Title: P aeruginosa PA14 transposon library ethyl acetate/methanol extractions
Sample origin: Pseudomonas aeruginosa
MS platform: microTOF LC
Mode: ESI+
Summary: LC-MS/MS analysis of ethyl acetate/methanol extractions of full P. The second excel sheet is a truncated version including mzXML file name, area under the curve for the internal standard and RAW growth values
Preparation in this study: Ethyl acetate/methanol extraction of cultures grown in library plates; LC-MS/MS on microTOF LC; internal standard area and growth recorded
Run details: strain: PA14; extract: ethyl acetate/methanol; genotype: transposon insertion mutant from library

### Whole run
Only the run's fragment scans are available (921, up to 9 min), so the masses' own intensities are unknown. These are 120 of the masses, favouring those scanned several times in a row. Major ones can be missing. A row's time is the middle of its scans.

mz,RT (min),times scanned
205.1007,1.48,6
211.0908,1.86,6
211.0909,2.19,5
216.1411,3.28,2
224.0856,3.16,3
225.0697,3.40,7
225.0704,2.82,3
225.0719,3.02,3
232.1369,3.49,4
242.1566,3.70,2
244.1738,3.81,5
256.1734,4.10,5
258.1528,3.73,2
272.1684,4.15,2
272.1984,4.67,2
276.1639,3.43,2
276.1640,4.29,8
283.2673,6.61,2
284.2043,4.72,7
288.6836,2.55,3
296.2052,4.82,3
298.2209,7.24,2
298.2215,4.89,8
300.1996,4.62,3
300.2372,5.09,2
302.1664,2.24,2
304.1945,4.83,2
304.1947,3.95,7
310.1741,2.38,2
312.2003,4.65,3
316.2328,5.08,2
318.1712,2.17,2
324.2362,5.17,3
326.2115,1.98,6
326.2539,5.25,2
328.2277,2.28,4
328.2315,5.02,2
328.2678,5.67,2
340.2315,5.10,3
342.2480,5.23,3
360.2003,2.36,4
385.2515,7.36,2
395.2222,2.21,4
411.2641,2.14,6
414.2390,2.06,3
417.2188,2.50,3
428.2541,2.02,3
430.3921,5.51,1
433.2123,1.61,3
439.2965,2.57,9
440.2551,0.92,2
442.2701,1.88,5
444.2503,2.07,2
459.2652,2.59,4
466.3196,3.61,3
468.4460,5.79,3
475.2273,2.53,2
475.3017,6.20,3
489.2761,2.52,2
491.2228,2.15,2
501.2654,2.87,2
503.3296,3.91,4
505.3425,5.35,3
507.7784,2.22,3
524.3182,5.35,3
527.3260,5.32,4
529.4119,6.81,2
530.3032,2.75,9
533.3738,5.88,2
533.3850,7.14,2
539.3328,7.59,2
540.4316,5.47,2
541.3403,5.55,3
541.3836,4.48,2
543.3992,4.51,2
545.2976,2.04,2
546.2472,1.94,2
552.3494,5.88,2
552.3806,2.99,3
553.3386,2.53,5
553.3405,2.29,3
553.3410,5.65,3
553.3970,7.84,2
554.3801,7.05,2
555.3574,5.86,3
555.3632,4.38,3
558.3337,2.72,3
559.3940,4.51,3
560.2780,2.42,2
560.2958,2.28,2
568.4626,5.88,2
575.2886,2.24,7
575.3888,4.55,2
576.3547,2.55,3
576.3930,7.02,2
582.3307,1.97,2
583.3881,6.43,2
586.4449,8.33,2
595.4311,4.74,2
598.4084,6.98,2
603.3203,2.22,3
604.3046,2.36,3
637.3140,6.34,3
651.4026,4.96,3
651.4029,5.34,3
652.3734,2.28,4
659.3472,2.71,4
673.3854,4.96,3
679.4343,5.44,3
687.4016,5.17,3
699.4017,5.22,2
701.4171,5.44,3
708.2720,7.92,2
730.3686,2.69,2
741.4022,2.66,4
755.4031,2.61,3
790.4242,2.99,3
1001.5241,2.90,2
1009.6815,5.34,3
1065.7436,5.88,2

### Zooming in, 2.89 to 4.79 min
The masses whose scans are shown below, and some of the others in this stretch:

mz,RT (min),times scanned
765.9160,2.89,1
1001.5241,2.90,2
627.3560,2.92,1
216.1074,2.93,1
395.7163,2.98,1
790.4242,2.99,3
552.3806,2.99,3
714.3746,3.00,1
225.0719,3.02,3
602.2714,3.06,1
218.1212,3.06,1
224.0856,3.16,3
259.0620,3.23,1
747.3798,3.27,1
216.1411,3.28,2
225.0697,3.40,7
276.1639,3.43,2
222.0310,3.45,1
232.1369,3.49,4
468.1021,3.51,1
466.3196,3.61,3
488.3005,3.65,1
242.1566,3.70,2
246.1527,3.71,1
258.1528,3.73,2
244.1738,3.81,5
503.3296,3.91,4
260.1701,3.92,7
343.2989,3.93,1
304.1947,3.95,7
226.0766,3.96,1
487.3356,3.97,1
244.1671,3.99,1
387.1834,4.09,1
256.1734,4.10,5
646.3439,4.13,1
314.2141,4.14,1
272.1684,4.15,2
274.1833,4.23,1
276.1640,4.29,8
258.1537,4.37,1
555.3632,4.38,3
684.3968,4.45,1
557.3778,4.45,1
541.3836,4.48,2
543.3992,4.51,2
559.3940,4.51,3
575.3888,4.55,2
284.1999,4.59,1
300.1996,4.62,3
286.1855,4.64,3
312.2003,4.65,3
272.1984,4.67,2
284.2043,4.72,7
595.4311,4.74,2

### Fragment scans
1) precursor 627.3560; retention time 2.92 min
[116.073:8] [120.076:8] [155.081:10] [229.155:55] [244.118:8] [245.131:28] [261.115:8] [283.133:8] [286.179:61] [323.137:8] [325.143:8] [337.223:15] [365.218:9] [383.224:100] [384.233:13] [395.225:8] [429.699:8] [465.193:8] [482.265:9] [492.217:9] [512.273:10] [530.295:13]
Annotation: Ion formula probably C32H47N6O7+. This scan alone may not settle the call. Estimated probability 0.68.
Peak formulas, by exact mass:
  m/z 120.076 C3H10N3O2+
  m/z 155.081 C7H11N2O2+
  m/z 229.155 C11H21N2O3+
  m/z 384.233 C27H30NO+
  m/z 465.193 C27H29O7+
  m/z 512.273 C28H38N3O6+
  m/z 530.295 C27H40N5O6+ (C5H7NO lost)
Structure candidates for C32H46N6O7 [M+H]+, most likely first:
  Isoleucine, L-prolyl-phenylalanyl-prolylglycyl-prolyl-, CCC(C)C(NC(=O)C1CCCN1C(=O)CNC(=O)C1CCCN1C(=O)C(Cc1ccccc1)NC(=O)C1CCCN1)C(=O)O (24%)
  not listed (76%)

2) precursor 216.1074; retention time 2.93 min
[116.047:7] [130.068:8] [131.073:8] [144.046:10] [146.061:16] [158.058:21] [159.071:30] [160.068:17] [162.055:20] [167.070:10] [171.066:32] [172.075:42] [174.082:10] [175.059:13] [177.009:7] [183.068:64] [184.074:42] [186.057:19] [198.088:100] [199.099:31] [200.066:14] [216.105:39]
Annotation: Probably not a sample metabolite as such: calcium adduct ion, CaC12H18N+. This scan alone may not settle the call. Estimated probability 0.57.

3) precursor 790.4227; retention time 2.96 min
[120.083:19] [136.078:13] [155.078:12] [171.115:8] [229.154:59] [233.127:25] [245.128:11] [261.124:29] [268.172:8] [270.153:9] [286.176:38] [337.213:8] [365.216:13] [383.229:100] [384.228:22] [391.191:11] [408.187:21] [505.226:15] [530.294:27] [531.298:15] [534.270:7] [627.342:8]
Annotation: [M+H]+ of C41H55N7O9; a weak lead is CCC(C)C(NC(=O)C1CCCN1C(=O)CNC(=O)C1CCCN1C(=O)C(Cc1ccccc1)NC(=O)C1CCCN1C(=O)C(N)Cc1ccc(O)cc1)C(=O)O or something close to it. Estimated probability 0.66.
Peak formulas, by exact mass:
  m/z 171.115 C8H15N2O2+
  m/z 229.154 C11H21N2O3+
  m/z 233.127 C13H17N2O2+
  m/z 245.128 C14H17N2O2+

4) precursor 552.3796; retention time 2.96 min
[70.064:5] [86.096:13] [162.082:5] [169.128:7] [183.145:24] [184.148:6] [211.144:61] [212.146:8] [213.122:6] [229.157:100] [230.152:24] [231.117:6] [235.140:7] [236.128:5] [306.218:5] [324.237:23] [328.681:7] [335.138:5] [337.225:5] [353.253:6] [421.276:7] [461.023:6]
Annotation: Ion formula probably C28H50N5O6+. Estimated probability 0.58.
Peak formulas, by exact mass:
  m/z 70.064 C4H8N+
  m/z 86.096 C5H12N+
  m/z 211.144 C11H19N2O2+
  m/z 213.122 C10H17N2O3+
  m/z 231.117 C18H15+
  m/z 235.140 C8H19N4O4+
  m/z 236.128 C13H18NO3+
  m/z 306.218 C17H28N3O2+
  m/z 337.225 C17H29N4O3+
  m/z 353.253 C18H33N4O3+
  m/z 421.276 C22H37N4O4+
Structure candidates for C28H49N5O6 [M+H]+, most likely first:
  CCC(C)C(N)C(=O)N1CCCC1C(=O)NC(C(=O)N1CCCC1C(=O)NC(C(=O)O)C(C)CC)C(C)CC (in silico) (13%)
  not listed (87%)

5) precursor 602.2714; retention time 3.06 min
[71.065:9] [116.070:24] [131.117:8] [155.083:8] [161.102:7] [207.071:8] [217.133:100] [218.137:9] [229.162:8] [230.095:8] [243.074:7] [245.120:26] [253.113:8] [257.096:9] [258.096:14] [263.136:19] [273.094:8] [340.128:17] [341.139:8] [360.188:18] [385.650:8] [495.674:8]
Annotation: Ion formula probably C29H40N5O7S+. This scan alone may not settle the call. Estimated probability 0.69.
Peak formulas, by exact mass:
  m/z 116.070 C5H10NO2+
  m/z 131.117 C6H15N2O+
  m/z 155.083 C7H11N2O2+
  m/z 161.102 C5H13N4O2+
  m/z 217.133 C13H17N2O+
  m/z 229.162 C13H25OS+
  m/z 245.120 C12H21O3S+
Structure candidates for C29H39N5O7S [M+H]+, most likely first:
  CSCCC(NC(=O)C1CCC(=O)N1)C(=O)N1CCCC1C(=O)NC(Cc1ccccc1)C(=O)N1CCCC1C(=O)O (in silico) (14%)
  not listed (86%)

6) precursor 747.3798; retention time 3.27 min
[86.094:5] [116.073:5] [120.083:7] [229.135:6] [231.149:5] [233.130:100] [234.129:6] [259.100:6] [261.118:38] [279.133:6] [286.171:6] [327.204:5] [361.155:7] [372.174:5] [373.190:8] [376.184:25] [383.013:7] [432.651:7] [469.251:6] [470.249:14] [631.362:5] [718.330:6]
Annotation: Ion formula probably C39H51N6O9+. This scan alone may not settle the call. Estimated probability 0.66.
Peak formulas, by exact mass:
  m/z 229.135 C14H17N2O+
  m/z 231.149 C14H19N2O+
  m/z 234.129 C17H16N+
  m/z 286.171 C8H24N5O6+

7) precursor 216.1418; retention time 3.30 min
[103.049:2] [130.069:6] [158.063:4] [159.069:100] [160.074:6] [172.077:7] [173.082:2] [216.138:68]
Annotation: Tentatively Pseudane V, CCCCCc1cc(=O)c2ccccc2[nH]1 (C14H17NO, [M+H]+). Estimated probability 0.54. Likely class: Quinolines and derivatives.
Peak formulas, by exact mass:
  m/z 172.077 C11H10NO+ (C3H8 lost)
  m/z 216.138 C14H18NO+ precursor
Structure candidates for C14H17NO [M+H]+, most likely first:
  Pseudane V, CCCCCc1cc(=O)c2ccccc2[nH]1 (54%)
  2-isopentylquinoline-4-one, CC(C)CCc1cc(=O)c2ccccc2[nH]1 (10%)
  not listed (36%)

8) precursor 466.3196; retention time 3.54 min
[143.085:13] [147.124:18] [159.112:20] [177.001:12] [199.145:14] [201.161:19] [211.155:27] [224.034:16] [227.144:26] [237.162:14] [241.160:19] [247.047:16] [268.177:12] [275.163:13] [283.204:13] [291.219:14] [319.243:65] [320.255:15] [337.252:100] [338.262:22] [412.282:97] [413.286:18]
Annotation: [M+H]+ of C26H43NO6; probably glycocholic acid, CC(CCC(=O)NCC(=O)O)C1CCC2C3C(O)CC4CC(O)CCC4(C)C3CC(O)C12C or a near isomer. Estimated probability 0.74. Likely class: Steroids and steroid derivatives.
Peak formulas, by exact mass:
  m/z 143.085 C11H11+
  m/z 201.161 C15H21+
  m/z 227.144 C16H19O+
  m/z 237.162 C18H21+
  m/z 241.160 C17H21O+
  m/z 268.177 C11H26NO6+
  m/z 275.163 C17H23O3+
  m/z 291.219 C15H31O5+
  m/z 319.243 C24H31+
  m/z 337.252 C24H33O+
  m/z 412.282 C26H38NO3+ (3 H2O lost)

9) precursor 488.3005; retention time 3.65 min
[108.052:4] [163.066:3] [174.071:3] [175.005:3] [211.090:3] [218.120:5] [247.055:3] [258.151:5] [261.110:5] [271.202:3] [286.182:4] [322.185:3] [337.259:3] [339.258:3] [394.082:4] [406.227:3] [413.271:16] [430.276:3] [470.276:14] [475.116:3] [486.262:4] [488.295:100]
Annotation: Appears at about the same time as scan 8, and the two masses fit one molecule, C26H43NO6, as [M+H]+ there and [M+Na]+ here. The ion is then C26H43NNaO6+.

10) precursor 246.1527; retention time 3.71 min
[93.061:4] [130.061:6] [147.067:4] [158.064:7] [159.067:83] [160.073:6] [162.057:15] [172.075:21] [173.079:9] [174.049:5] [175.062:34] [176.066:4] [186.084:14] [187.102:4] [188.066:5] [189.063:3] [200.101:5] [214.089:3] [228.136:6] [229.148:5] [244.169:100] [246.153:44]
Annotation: Probably not a sample metabolite as such: calcium adduct ion, CaC14H24N+. Estimated probability 0.59.

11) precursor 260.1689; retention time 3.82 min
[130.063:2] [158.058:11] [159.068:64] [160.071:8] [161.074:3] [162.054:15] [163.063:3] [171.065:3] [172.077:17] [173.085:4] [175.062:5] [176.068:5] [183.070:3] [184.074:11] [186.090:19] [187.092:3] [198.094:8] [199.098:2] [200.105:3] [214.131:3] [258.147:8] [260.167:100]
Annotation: Probably not a sample metabolite as such: calcium adduct ion, CaC15H26N+. Estimated probability 0.70.

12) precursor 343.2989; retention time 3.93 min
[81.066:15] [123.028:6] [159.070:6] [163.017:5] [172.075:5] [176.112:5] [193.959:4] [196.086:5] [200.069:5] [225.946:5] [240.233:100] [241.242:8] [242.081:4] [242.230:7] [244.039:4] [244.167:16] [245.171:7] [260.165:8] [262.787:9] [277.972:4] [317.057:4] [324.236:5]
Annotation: Ion formula probably C19H39N2O3+. This scan alone may not settle the call. Estimated probability 0.76.
Peak formulas, by exact mass:
  m/z 240.233 C15H30NO+

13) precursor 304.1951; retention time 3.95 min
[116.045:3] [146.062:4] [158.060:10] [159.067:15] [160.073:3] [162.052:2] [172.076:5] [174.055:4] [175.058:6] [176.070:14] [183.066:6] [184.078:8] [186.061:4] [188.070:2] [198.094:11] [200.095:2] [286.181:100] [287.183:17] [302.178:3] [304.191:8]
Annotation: Ion formula probably C18H26NO3+. Estimated probability 0.61.
Peak formulas, by exact mass:
  m/z 158.060 C10H8NO+
  m/z 172.076 C11H10NO+
  m/z 176.070 C10H10NO2+
  m/z 286.181 C18H24NO2+ (H2O lost)
  m/z 304.191 C18H26NO3+ precursor

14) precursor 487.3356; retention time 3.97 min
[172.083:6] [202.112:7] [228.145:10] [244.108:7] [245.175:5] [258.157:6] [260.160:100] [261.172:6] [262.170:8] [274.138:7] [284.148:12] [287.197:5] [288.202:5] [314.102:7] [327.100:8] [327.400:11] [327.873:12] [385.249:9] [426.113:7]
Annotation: Ion formula probably C32H43N2O2+. This scan alone may not settle the call. Some main peaks are unassigned, so the spectrum may be mixed.

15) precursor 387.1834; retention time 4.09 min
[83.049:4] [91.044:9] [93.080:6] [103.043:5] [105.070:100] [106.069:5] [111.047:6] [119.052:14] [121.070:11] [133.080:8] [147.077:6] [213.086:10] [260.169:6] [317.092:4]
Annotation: Tentatively Cc1ccc(C2OC3COC(c4ccc(C)cc4)OC3C(C(O)CO)O2)cc1 (C22H26O6, [M+H]+). This scan alone may not settle the call. Estimated probability 0.59.
Peak formulas, by exact mass:
  m/z 105.070 C8H9+
Structure candidates for C22H26O6 [M+H]+, most likely first:
  Cc1ccc(C2OC3COC(c4ccc(C)cc4)OC3C(C(O)CO)O2)cc1 (59%)
  not listed (41%)

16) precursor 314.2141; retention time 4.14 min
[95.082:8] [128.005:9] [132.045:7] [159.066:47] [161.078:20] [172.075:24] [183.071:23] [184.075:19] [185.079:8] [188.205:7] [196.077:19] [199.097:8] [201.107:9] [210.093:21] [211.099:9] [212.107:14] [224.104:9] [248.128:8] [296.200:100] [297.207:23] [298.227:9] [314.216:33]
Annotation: Ion C20H28NO2+, likely [M+H]+ of C20H27NO2; structure open. Estimated probability 0.83. Likely class: Quinolines and derivatives.
Peak formulas, by exact mass:
  m/z 132.045 C8H6NO+
  m/z 172.075 C11H10NO+
  m/z 184.075 C12H10NO+
  m/z 212.107 C14H14NO+
  m/z 296.200 C20H26NO+ (H2O lost)

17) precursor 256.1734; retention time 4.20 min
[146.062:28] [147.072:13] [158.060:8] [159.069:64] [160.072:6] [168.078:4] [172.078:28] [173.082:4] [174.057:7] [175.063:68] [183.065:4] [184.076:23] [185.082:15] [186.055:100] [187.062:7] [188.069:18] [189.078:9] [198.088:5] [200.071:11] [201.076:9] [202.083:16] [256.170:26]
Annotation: Probably not a sample metabolite as such: calcium adduct ion, CaC13H28O2+. Estimated probability 0.89.

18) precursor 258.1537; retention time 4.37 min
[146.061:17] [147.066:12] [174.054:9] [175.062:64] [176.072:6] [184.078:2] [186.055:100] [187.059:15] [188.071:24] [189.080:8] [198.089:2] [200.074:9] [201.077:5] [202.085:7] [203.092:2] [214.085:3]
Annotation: Probably not a sample metabolite as such: calcium adduct ion, CaC13H25NNa+. Estimated probability 0.64.

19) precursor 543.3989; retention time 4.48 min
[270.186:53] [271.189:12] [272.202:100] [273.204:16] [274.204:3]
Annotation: Ion formula probably C36H51N2O2+. Estimated probability 0.77.
Peak formulas, by exact mass:
  m/z 270.186 C18H24NO+
  m/z 272.202 C18H26NO+

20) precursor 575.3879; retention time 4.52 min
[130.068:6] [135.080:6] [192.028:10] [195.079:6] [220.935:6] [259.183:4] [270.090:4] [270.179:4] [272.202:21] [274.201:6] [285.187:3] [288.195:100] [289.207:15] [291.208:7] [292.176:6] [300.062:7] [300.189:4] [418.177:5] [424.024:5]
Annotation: Ion formula probably C36H51N2O4+. Another ion of the same compound would help confirm this. Estimated probability 0.63.
Peak formulas, by exact mass:
  m/z 135.080 C9H11O+
  m/z 192.028 C9H6NO4+
  m/z 259.183 C16H23N2O+
  m/z 270.090 C19H12NO+
  m/z 272.202 C18H26NO+
  m/z 274.201 C14H28NO4+
  m/z 288.195 C18H26NO2+
  m/z 300.062 C19H10NO3+

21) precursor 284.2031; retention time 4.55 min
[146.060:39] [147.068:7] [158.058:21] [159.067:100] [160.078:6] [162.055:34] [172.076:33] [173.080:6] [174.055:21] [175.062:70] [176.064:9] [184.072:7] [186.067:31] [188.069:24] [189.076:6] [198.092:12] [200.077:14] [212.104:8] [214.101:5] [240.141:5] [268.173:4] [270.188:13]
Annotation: Probably not a sample metabolite as such: calcium adduct ion, CaC13H30N3O+. Estimated probability 0.68.

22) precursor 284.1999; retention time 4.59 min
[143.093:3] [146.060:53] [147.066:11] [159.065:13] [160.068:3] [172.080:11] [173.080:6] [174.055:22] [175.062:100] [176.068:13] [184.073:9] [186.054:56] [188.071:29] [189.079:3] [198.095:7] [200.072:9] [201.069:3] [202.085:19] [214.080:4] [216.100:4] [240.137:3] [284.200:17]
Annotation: Probably not a sample metabolite as such: calcium adduct ion, CaC13H30N3O+. Estimated probability 0.91.

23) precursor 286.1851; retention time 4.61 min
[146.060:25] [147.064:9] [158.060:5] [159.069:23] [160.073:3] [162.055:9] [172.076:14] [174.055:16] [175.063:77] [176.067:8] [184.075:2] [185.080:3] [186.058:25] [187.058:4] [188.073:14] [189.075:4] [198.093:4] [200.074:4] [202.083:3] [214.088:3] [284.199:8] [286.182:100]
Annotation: Probably not a sample metabolite as such: calcium adduct ion, CaC15H29NNa+. Estimated probability 0.79.

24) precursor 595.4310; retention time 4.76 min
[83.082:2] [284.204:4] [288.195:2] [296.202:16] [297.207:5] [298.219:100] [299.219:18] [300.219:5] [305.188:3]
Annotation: Ion formula probably C40H55N2O2+. Estimated probability 0.81. Likely class: Quinolines and derivatives.
Peak formulas, by exact mass:
  m/z 296.202 C20H26NO+
  m/z 298.219 C20H28NO+

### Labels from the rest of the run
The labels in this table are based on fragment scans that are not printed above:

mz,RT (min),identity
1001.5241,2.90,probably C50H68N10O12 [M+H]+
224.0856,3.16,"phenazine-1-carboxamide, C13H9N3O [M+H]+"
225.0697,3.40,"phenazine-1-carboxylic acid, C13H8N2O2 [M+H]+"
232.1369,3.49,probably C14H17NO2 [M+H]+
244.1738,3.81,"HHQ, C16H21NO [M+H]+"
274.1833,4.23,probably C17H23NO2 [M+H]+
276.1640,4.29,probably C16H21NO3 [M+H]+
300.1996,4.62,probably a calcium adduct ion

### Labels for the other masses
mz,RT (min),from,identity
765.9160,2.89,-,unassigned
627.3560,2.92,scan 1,tentatively C32H47N6O7+
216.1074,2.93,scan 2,probably a calcium adduct ion
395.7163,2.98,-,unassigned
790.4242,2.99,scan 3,"tentatively CCC(C)C(NC(=O)C1CCCN1C(=O)CNC(=O)C1CCCN1C(=O)C(Cc1ccccc1)NC(=O)C1CCCN1C(=O)C(N)Cc1ccc(O)cc1)C(=O)O or an isomer, C41H55N7O9 [M+H]+"
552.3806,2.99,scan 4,tentatively C28H50N5O6+
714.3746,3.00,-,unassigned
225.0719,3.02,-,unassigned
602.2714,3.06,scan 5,tentatively C29H40N5O7S+
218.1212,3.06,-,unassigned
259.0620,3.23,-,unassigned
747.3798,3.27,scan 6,tentatively C39H51N6O9+
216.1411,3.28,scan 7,"tentatively Pseudane V, C14H17NO [M+H]+"
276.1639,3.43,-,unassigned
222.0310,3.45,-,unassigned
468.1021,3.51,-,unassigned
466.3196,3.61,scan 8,"likely glycocholic acid or an isomer, C26H43NO6 [M+H]+"
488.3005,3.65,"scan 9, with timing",probably [M+Na]+ of the molecule that gives 466.3196 (likely glycocholic acid or an isomer)
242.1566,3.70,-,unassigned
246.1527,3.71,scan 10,probably a calcium adduct ion
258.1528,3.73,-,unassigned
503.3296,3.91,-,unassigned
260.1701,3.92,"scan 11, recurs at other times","probably a calcium adduct ion (perhaps background, or a peak's tail)"
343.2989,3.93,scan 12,tentatively C19H39N2O3+
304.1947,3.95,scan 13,tentatively C18H26NO3+
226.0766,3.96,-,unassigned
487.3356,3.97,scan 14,tentatively C32H43N2O2+ (the spectrum may be mixed)
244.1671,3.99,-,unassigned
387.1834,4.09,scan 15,"tentatively Cc1ccc(C2OC3COC(c4ccc(C)cc4)OC3C(C(O)CO)O2)cc1, C22H26O6 [M+H]+"
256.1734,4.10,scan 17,probably a calcium adduct ion
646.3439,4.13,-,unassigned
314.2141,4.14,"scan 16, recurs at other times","probably C20H27NO2 [M+H]+ (perhaps background, or a peak's tail)"
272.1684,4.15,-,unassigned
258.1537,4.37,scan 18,probably a calcium adduct ion
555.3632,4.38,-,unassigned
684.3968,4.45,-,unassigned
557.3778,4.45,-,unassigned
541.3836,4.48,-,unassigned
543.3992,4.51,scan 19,tentatively C36H51N2O2+
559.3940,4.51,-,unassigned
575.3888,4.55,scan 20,tentatively C36H51N2O4+
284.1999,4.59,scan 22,probably a calcium adduct ion
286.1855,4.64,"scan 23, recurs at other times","probably a calcium adduct ion (perhaps background, or a peak's tail)"
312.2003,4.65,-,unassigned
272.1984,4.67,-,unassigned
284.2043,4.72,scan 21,probably a calcium adduct ion
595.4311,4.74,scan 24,tentatively C40H55N2O2+

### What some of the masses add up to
- At 3.61 min, 2 masses probably come from one molecule, likely glycocholic acid or an isomer (C26H43NO6): 466.3196 [M+H]+ and 488.3005 [M+Na]+.